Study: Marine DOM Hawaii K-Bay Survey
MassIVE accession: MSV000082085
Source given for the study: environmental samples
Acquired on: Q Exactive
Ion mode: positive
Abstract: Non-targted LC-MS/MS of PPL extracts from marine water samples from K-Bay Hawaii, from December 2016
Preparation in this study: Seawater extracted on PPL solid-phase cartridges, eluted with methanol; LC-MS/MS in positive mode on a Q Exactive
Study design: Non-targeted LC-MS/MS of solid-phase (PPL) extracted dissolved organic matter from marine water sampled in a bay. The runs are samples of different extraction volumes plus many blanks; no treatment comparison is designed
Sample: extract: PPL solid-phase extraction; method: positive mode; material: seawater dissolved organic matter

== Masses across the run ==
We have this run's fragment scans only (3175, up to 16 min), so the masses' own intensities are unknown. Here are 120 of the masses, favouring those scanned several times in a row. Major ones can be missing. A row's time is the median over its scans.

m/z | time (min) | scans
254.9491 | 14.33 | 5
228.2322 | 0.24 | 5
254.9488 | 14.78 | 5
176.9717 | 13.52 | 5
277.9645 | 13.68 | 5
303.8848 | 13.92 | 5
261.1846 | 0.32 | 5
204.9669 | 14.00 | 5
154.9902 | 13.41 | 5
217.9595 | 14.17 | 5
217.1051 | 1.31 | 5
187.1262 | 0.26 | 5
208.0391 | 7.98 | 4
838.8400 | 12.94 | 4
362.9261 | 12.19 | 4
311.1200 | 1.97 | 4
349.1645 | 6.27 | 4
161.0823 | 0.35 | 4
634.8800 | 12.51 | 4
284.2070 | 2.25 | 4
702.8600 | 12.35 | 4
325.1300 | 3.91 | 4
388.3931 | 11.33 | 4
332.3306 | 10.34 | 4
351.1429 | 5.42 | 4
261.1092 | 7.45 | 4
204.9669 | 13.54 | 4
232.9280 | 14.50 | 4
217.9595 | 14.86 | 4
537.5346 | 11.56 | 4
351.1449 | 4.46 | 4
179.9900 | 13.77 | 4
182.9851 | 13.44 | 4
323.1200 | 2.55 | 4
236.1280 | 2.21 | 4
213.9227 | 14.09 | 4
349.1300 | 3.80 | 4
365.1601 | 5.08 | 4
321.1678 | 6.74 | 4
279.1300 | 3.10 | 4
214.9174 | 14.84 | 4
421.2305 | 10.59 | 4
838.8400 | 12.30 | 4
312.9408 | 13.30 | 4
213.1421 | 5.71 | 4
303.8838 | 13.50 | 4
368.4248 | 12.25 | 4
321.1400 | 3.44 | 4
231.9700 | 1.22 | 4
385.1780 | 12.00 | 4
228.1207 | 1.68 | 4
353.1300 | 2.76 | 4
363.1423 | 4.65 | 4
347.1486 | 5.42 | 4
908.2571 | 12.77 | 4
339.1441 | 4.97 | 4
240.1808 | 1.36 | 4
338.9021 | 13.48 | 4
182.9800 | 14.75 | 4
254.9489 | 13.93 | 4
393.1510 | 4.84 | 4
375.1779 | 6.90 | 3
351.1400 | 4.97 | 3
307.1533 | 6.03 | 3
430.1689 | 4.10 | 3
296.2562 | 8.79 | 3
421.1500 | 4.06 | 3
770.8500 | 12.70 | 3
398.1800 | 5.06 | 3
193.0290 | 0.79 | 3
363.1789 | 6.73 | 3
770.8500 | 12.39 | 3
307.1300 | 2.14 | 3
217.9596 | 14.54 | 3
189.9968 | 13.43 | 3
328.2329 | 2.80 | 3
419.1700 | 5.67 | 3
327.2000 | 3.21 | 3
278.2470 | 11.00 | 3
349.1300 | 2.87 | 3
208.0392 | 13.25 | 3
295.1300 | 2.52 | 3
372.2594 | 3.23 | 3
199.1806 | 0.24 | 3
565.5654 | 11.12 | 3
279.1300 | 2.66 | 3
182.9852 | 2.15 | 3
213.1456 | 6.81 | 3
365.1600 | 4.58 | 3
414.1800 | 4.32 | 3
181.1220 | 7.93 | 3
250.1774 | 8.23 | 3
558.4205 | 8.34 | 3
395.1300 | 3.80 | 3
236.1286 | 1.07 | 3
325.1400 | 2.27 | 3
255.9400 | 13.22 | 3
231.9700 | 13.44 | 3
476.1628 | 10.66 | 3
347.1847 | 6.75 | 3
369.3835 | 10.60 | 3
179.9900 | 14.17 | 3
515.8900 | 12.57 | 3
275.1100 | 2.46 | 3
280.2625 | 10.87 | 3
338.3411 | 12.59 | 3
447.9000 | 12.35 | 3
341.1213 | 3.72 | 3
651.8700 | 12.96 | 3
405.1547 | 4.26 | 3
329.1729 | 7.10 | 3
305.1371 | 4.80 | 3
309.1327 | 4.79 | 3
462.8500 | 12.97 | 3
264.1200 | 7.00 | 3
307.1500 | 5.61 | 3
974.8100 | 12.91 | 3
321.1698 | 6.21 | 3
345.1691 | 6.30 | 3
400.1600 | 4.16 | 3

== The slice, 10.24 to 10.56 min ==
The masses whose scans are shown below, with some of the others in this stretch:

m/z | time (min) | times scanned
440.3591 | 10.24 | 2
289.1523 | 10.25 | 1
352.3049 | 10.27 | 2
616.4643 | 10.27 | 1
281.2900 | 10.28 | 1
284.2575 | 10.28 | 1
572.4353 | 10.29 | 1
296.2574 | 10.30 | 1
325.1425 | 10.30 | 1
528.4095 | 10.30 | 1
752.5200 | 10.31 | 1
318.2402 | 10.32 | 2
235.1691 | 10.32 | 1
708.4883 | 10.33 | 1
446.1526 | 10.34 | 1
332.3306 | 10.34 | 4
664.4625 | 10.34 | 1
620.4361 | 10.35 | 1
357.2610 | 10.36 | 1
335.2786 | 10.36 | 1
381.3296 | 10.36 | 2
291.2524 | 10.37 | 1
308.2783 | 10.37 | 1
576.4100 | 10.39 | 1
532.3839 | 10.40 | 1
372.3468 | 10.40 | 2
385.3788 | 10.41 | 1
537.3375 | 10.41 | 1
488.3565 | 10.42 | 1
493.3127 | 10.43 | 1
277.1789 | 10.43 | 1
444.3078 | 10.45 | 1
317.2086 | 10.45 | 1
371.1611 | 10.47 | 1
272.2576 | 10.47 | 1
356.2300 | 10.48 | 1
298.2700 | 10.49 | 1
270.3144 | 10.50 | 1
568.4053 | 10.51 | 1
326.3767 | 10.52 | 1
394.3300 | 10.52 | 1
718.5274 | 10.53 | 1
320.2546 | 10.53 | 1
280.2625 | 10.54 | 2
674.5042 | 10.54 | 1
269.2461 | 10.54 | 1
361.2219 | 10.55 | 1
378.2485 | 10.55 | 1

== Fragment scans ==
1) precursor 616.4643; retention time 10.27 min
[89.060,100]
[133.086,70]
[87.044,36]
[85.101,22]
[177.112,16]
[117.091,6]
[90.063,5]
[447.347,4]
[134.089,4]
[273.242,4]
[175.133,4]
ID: Tentatively CCCCCCCCCCOCCOCCOCCOCCOCCOCCOCCOCCOCCOCCO or a related isomer (C30H62O11, [M+NH4]+). Class: Organooxygen compounds.
Peaks: 85.101 C6H13+; 87.044 C4H7O2+; 89.060 C4H9O2+; 117.091 C6H13O2+; 133.086 C6H13O3+; 175.133 C9H19O3+; 177.112 C8H17O4+; 273.242 C16H33O3+

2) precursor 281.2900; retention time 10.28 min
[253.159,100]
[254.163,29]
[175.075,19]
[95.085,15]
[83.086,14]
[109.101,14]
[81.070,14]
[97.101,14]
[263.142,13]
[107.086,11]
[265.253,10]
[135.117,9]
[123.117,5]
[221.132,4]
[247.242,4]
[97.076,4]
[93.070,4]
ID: Low-mass fragments fit 81.070 C6H9+.

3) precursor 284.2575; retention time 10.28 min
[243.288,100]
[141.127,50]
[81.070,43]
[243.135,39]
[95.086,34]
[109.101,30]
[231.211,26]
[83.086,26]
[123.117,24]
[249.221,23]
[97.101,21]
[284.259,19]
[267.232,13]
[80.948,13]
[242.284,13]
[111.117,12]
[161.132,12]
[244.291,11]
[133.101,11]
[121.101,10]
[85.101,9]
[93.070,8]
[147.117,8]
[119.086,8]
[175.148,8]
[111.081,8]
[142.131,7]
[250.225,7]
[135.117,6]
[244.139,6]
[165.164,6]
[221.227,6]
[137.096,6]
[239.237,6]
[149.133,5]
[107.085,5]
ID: Tentative composition C17H34NO2+.
Peaks: 81.070 C6H9+; 83.086 C6H11+; 85.101 C6H13+; 93.070 C7H9+; 95.086 C7H11+; 97.101 C7H13+; 107.085 C8H11+; 109.101 C8H13+; 111.081 C7H11O+; 111.117 C8H15+; 119.086 C9H11+; 121.101 C9H13+; 123.117 C9H15+; 133.101 C10H13+; 135.117 C10H15+; 137.096 C9H13O+; 141.127 C9H17O+; 147.117 C11H15+; 149.133 C11H17+; 165.164 C12H21+; 221.227 C16H29+ (loss of CH5NO2); 231.211 C17H27+ (loss of 2 H2O + NH3); 239.237 C16H31O+ (loss of CH3NO); 249.221 C17H29O+ (loss of H2O + NH3); 267.232 C17H31O2+ (loss of NH3); 284.259 C17H34NO2+ precursor

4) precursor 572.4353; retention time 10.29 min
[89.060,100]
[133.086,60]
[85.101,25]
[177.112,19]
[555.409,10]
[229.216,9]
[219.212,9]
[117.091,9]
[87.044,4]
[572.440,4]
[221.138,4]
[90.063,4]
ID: Tentatively CCCCCCCCCCOCCOCCOCCOCCOCCOCCOCCOCCOCCO or a related isomer (C28H58O10, [M+NH4]+). Class: Organooxygen compounds.
Peaks: 85.101 C6H13+; 87.044 C4H7O2+; 89.060 C4H9O2+; 117.091 C6H13O2+; 133.086 C6H13O3+; 177.112 C8H17O4+; 219.212 C16H27+; 221.138 C10H21O5+; 229.216 C14H29O2+; 555.409 C28H59O10+ (loss of NH3); 572.440 C28H62NO10+ precursor

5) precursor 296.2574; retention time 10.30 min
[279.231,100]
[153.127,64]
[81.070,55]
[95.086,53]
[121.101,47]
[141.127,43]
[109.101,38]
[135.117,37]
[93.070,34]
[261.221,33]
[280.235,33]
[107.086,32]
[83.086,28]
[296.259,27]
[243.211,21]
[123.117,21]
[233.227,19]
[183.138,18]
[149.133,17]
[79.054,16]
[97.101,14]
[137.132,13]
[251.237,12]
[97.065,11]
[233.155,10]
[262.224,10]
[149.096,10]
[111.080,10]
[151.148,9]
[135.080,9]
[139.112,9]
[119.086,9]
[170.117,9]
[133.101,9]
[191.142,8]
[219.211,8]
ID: Ion formula C18H34NO2+; adduct and structure open.
Peaks: 79.054 C6H7+; 81.070 C6H9+; 83.086 C6H11+; 93.070 C7H9+; 95.086 C7H11+; 97.065 C6H9O+; 97.101 C7H13+; 107.086 C8H11+; 109.101 C8H13+; 111.080 C7H11O+; 119.086 C9H11+; 121.101 C9H13+; 123.117 C9H15+; 133.101 C10H13+; 135.080 C9H11O+; 135.117 C10H15+; 137.132 C10H17+; 139.112 C9H15O+; 141.127 C9H17O+; 149.096 C10H13O+; 149.133 C11H17+; 151.148 C11H19+; 153.127 C10H17O+; 170.117 C9H16NO2+; 183.138 C11H19O2+; 219.211 C16H27+ (loss of C2H7NO2); 233.227 C17H29+ (loss of CH5NO2); 243.211 C18H27+ (loss of 2 H2O + NH3); 251.237 C17H31O+ (loss of CH3NO); 261.221 C18H29O+ (loss of H2O + NH3); 279.231 C18H31O2+ (loss of NH3); 296.259 C18H34NO2+ precursor

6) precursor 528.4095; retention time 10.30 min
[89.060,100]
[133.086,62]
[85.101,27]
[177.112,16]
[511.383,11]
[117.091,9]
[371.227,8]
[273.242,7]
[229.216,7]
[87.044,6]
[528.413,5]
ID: Tentatively CCCCCCCCCCOCCOCCOCCOCCOCCOCCOCCOCCO or a related isomer (C26H54O9, [M+NH4]+). Class: Organooxygen compounds.
Peaks: 85.101 C6H13+; 87.044 C4H7O2+; 89.060 C4H9O2+; 117.091 C6H13O2+; 133.086 C6H13O3+; 177.112 C8H17O4+; 229.216 C14H29O2+; 273.242 C16H33O3+; 371.227 C16H35O9+; 511.383 C26H55O9+ (loss of NH3); 528.413 C26H58NO9+ precursor

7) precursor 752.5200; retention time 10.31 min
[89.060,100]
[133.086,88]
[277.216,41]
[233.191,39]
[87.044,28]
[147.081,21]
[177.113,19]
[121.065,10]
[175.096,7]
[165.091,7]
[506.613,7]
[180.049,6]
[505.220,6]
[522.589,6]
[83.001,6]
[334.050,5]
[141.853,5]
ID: [M+NH4]+ of C38H70O13; best candidate, uncertain: CC(C)(C)CC(C)(C)c1ccc(OCCOCCOCCOCCOCCOCCOCCOCCOCCOCCOCCOCCO)cc1.
Structure candidates for C38H70O13 [M+NH4]+, most likely first: 57% CC(C)(C)CC(C)(C)c1ccc(OCCOCCOCCOCCOCCOCCOCCOCCOCCOCCOCCOCCO)cc1; 8% CCCCCCCCc1ccc(OCCOCCOCCOCCOCCOCCOCCOCCOCCOCCOCCOCCO)cc1; 35% other
Peaks: 87.044 C4H7O2+; 89.060 C4H9O2+; 121.065 C8H9O+; 133.086 C6H13O3+; 147.081 C10H11O+; 165.091 C10H13O2+; 175.096 C8H15O4+; 177.113 C8H17O4+; 233.191 C16H25O+; 277.216 C18H29O2+

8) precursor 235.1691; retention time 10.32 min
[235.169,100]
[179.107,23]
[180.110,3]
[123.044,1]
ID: [M+H]+ of C15H22O2, probably 3,5-Ditert-butyl-4-hydroxybenzaldehyde, CC(C)(C)c1cc(C=O)cc(C(C)(C)C)c1O.
Structure candidates for C15H22O2 [M+H]+, most likely first: 82% 3,5-Ditert-butyl-4-hydroxybenzaldehyde, CC(C)(C)c1cc(C=O)cc(C(C)(C)C)c1O; 5% 3,5-Di-tert-butylsalicylaldehyde, CC(C)(C)c1cc(C=O)c(O)c(C(C)(C)C)c1; 13% other
Peaks: 123.044 C7H7O2+; 179.107 C11H15O2+ (loss of C4H8); 235.169 C15H23O2+ precursor

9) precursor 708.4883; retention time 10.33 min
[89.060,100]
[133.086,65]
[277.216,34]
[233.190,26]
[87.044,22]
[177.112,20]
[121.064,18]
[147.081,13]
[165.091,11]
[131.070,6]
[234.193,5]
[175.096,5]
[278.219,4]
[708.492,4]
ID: [M+NH4]+ of C36H66O12; best candidate, uncertain: Octoxynol-11, CC(C)(C)CC(C)(C)c1ccc(OCCOCCOCCOCCOCCOCCOCCOCCOCCOCCOCCO)cc1.
Structure candidates for C36H66O12 [M+NH4]+, most likely first: 57% Octoxynol-11, CC(C)(C)CC(C)(C)c1ccc(OCCOCCOCCOCCOCCOCCOCCOCCOCCOCCOCCO)cc1; 8% CCCCCCCCc1ccc(OCCOCCOCCOCCOCCOCCOCCOCCOCCOCCOCCO)cc1; 35% other
Peaks: 87.044 C4H7O2+; 89.060 C4H9O2+; 121.064 C8H9O+; 131.070 C6H11O3+; 133.086 C6H13O3+; 147.081 C10H11O+; 165.091 C10H13O2+; 175.096 C8H15O4+; 177.112 C8H17O4+; 233.190 C16H25O+; 277.216 C18H29O2+; 708.492 C36H70NO12+ precursor

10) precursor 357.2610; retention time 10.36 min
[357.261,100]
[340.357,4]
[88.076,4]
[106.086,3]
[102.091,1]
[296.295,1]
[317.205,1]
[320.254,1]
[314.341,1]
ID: Ion formula C18H38NaO5+; adduct and structure open. Another ion of the same compound would help confirm this.

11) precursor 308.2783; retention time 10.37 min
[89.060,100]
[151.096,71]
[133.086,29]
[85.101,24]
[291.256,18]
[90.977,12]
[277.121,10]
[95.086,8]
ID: Tentatively 2-[2-(2-decoxyethoxy)ethoxy]ethanol, CCCCCCCCCCOCCOCCOCCO or a related isomer (C16H34O4, [M+NH4]+). Class: Organooxygen compounds.
Peaks: 85.101 C6H13+; 95.086 C7H11+; 151.096 C6H15O4+

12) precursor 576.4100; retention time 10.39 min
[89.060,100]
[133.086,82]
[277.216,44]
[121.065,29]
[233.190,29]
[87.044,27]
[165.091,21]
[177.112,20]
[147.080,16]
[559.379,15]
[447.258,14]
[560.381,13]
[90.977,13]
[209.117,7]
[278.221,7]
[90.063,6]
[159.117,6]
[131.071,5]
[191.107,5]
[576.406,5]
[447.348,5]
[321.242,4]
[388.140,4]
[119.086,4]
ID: [M+NH4]+ of C30H54O9; best candidate, uncertain: Anapoe-X-114, CC(C)(C)CC(C)(C)c1ccc(OCCOCCOCCOCCOCCOCCOCCOCCO)cc1.
Structure candidates for C30H54O9 [M+NH4]+, most likely first: 51% Anapoe-X-114, CC(C)(C)CC(C)(C)c1ccc(OCCOCCOCCOCCOCCOCCOCCOCCO)cc1; 11% CCCCCCCCc1ccc(OCCOCCOCCOCCOCCOCCOCCOCCO)cc1; 38% other
Peaks: 87.044 C4H7O2+; 89.060 C4H9O2+; 119.086 C9H11+; 121.065 C8H9O+; 131.071 C6H11O3+; 133.086 C6H13O3+; 147.080 C10H11O+; 159.117 C12H15+; 165.091 C10H13O2+; 177.112 C8H17O4+; 191.107 C12H15O2+; 209.117 C12H17O3+; 233.190 C16H25O+; 277.216 C18H29O2+; 447.258 C22H39O9+; 447.348 C28H47O4+; 560.381 C29H54NO9+ (loss of CH4); 576.406 C30H58NO9+ precursor

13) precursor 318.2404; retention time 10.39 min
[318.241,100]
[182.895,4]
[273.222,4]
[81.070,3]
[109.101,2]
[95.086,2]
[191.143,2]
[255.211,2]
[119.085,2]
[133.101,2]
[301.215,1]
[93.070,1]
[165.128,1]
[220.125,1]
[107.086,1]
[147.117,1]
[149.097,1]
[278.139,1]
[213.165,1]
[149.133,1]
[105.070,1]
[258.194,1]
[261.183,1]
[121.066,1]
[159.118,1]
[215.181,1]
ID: Tentative composition C20H32NO2+.
Peaks: 81.070 C6H9+; 93.070 C7H9+; 95.086 C7H11+; 105.070 C8H9+; 107.086 C8H11+; 109.101 C8H13+; 119.085 C9H11+; 121.066 C8H9O+; 133.101 C10H13+; 147.117 C11H15+; 149.097 C10H13O+; 149.133 C11H17+; 159.118 C12H15+; 165.128 C11H17O+; 191.143 C13H19O+; 213.165 C16H21+; 215.181 C16H23+; 255.211 C19H27+ (loss of CH5NO2); 273.222 C19H29O+ (loss of CH3NO); 301.215 C20H29O2+ (loss of NH3); 318.241 C20H32NO2+ precursor

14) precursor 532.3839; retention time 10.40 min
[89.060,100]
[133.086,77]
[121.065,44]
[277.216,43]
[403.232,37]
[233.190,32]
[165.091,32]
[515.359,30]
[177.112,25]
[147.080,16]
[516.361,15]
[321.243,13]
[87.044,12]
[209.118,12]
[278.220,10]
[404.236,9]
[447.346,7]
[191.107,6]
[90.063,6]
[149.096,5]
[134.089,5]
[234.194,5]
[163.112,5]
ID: [M+NH4]+ of C28H50O8, probably CC(C)(C)CC(C)(C)c1ccc(OCCOCCOCCOCCOCCOCCOCCO)cc1. Class: Benzene and substituted derivatives.
Structure candidates for C28H50O8 [M+NH4]+, most likely first: 77% CC(C)(C)CC(C)(C)c1ccc(OCCOCCOCCOCCOCCOCCOCCO)cc1; 23% other
Peaks: 87.044 C4H7O2+; 121.065 C8H9O+; 147.080 C10H11O+; 149.096 C10H13O+; 163.112 C11H15O+; 165.091 C10H13O2+; 191.107 C12H15O2+; 209.118 C12H17O3+; 233.190 C16H25O+; 277.216 C18H29O2+; 403.232 C20H35O8+; 515.359 C28H51O8+ (loss of NH3)

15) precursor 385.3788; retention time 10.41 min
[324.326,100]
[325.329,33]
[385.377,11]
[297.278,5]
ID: Tentatively N,N-dimethyl-3-(octadecanoylamino)propan-1-amine oxide, CCCCCCCCCCCCCCCCCC(=O)NCCC[N+](C)(C)[O-] or a related isomer (C23H48N2O2, [M+H]+). Class: Fatty Acyls.
Peaks: 297.278 C19H37O2+ (loss of C4H12N2); 324.326 C21H42NO+ (loss of C2H7NO); 385.377 C23H49N2O2+ precursor

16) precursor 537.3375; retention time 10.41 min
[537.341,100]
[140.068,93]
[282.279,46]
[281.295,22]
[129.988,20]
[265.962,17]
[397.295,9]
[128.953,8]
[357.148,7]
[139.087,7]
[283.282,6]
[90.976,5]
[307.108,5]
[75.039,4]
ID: Appears at about the same time as scan 14, and the two masses fit one molecule, C28H50O8, as [M+NH4]+ there and [M+Na]+ here. That would make the ion C28H50NaO8+.

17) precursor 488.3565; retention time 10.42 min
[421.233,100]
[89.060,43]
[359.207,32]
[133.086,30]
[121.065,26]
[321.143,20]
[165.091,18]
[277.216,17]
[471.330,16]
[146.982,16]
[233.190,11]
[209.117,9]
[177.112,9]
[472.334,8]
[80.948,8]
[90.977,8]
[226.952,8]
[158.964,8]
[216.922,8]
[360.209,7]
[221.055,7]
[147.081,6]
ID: Ion formula C26H50NO7+; adduct and structure open. Class: Benzene and substituted derivatives.
Peaks: 121.065 C8H9O+; 147.081 C10H11O+; 165.091 C10H13O2+; 209.117 C12H17O3+; 233.190 C16H25O+; 359.207 C18H31O7+; 471.330 C26H47O7+ (loss of NH3)

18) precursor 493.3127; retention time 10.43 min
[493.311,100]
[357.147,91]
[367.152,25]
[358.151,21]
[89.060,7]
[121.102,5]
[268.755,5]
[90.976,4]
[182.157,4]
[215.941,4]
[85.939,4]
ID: Ion formula C26H46NaO7+; adduct and structure open. Another ion of the same compound would help confirm this. Much of the strong signal is not assigned to this ion.

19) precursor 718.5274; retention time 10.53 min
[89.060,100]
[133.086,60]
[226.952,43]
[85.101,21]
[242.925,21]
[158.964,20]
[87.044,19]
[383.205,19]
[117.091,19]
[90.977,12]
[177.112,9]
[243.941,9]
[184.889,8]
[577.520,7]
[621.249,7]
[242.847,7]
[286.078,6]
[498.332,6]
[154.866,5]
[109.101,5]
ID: Tentatively CCCCCCCCCCCOCCOCCOCCOCCOCCOCCOCCOCCOCCOCCOCCOCCO or a related isomer (C35H72O13, [M+NH4]+). Class: Organooxygen compounds.
Peaks: 85.101 C6H13+; 87.044 C4H7O2+; 89.060 C4H9O2+; 109.101 C8H13+; 117.091 C6H13O2+; 133.086 C6H13O3+; 177.112 C8H17O4+; 286.078 C8H16NO10+; 383.205 C20H31O7+

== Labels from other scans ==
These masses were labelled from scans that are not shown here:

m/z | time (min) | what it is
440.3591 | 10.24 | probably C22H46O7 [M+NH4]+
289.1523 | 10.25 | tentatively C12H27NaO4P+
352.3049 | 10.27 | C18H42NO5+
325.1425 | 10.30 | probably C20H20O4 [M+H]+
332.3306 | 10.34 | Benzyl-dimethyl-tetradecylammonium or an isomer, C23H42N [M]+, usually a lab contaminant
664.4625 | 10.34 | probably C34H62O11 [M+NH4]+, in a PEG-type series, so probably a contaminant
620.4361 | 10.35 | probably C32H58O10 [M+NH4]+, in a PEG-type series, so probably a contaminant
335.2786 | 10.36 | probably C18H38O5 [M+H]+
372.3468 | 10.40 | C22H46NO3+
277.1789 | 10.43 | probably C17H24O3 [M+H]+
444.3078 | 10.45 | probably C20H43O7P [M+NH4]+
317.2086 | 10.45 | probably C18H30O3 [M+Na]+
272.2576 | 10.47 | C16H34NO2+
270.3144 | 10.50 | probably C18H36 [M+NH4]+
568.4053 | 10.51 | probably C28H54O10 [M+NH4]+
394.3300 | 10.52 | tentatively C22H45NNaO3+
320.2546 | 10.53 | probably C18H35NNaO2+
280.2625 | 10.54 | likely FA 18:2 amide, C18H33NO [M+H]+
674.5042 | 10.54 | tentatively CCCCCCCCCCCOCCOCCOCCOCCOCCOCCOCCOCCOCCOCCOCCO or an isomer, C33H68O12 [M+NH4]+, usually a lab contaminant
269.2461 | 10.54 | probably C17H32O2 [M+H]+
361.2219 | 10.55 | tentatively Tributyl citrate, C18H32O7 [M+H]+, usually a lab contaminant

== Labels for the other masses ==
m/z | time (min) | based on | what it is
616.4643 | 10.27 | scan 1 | tentatively CCCCCCCCCCOCCOCCOCCOCCOCCOCCOCCOCCOCCOCCO or an isomer, C30H62O11 [M+NH4]+, usually a lab contaminant
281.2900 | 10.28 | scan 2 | unknown
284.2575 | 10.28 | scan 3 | tentatively C17H34NO2+
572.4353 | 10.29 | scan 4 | tentatively CCCCCCCCCCOCCOCCOCCOCCOCCOCCOCCOCCOCCO or an isomer, C28H58O10 [M+NH4]+, usually a lab contaminant
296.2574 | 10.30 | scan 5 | C18H34NO2+
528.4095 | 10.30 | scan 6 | tentatively CCCCCCCCCCOCCOCCOCCOCCOCCOCCOCCOCCO or an isomer, C26H54O9 [M+NH4]+, usually a lab contaminant
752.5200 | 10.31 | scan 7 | tentatively CC(C)(C)CC(C)(C)c1ccc(OCCOCCOCCOCCOCCOCCOCCOCCOCCOCCOCCOCCO)cc1, C38H70O13 [M+NH4]+, usually a lab contaminant
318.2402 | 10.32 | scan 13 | tentatively C20H32NO2+
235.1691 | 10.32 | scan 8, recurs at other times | likely 3,5-Ditert-butyl-4-hydroxybenzaldehyde, C15H22O2 [M+H]+, usually a lab contaminant (perhaps background, or a peak's tail)
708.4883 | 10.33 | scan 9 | tentatively Octoxynol-11, C36H66O12 [M+NH4]+, usually a lab contaminant
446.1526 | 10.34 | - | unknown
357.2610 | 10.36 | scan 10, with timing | probably [M+Na]+ of the molecule that gives 335.2786 (C18H38O5)
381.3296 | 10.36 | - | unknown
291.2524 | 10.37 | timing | probably [M+H]+ of the molecule that gives 308.2783 (tentatively 2-[2-(2-decoxyethoxy)ethoxy]ethanol or an isomer), usually a lab contaminant
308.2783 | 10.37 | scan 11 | tentatively 2-[2-(2-decoxyethoxy)ethoxy]ethanol or an isomer, C16H34O4 [M+NH4]+, usually a lab contaminant
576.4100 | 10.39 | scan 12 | tentatively Anapoe-X-114, C30H54O9 [M+NH4]+, usually a lab contaminant
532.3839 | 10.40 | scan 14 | likely CC(C)(C)CC(C)(C)c1ccc(OCCOCCOCCOCCOCCOCCOCCO)cc1, C28H50O8 [M+NH4]+, usually a lab contaminant
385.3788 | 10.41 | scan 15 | tentatively N,N-dimethyl-3-(octadecanoylamino)propan-1-amine oxide or an isomer, C23H48N2O2 [M+H]+, usually a lab contaminant
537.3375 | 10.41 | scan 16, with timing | probably [M+Na]+ of the molecule that gives 532.3839 (C28H50O8), usually a lab contaminant
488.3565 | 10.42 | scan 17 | C26H50NO7+, in a PEG-type series, so probably a contaminant
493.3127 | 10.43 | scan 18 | probably C26H46NaO7+ (the spectrum may be mixed)
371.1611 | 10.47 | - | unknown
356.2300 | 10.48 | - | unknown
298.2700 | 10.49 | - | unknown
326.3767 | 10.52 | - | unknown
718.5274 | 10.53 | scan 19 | tentatively CCCCCCCCCCCOCCOCCOCCOCCOCCOCCOCCOCCOCCOCCOCCOCCO or an isomer, C35H72O13 [M+NH4]+, usually a lab contaminant
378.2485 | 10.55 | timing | probably [M+NH4]+ of the molecule that gives 361.2219 (tentatively Tributyl citrate), usually a lab contaminant

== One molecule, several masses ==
- At 10.36 min, 2 masses probably come from one molecule, C18H38O5: 335.2786 [M+H]+ and 357.2610 [M+Na]+.
- At 10.37 min, 2 masses probably come from one molecule, tentatively 2-[2-(2-decoxyethoxy)ethoxy]ethanol or an isomer (C16H34O4), usually a lab contaminant: 308.2783 [M+NH4]+ and 291.2524 [M+H]+.
- At 10.40 min, 2 masses probably come from one molecule, likely CC(C)(C)CC(C)(C)c1ccc(OCCOCCOCCOCCOCCOCCOCCO)cc1 (C28H50O8), usually a lab contaminant: 532.3839 [M+NH4]+ and 537.3375 [M+Na]+.
- At 10.55 min, 2 masses probably come from one molecule, tentatively Tributyl citrate (C18H32O7), usually a lab contaminant: 361.2219 [M+H]+ and 378.2485 [M+NH4]+.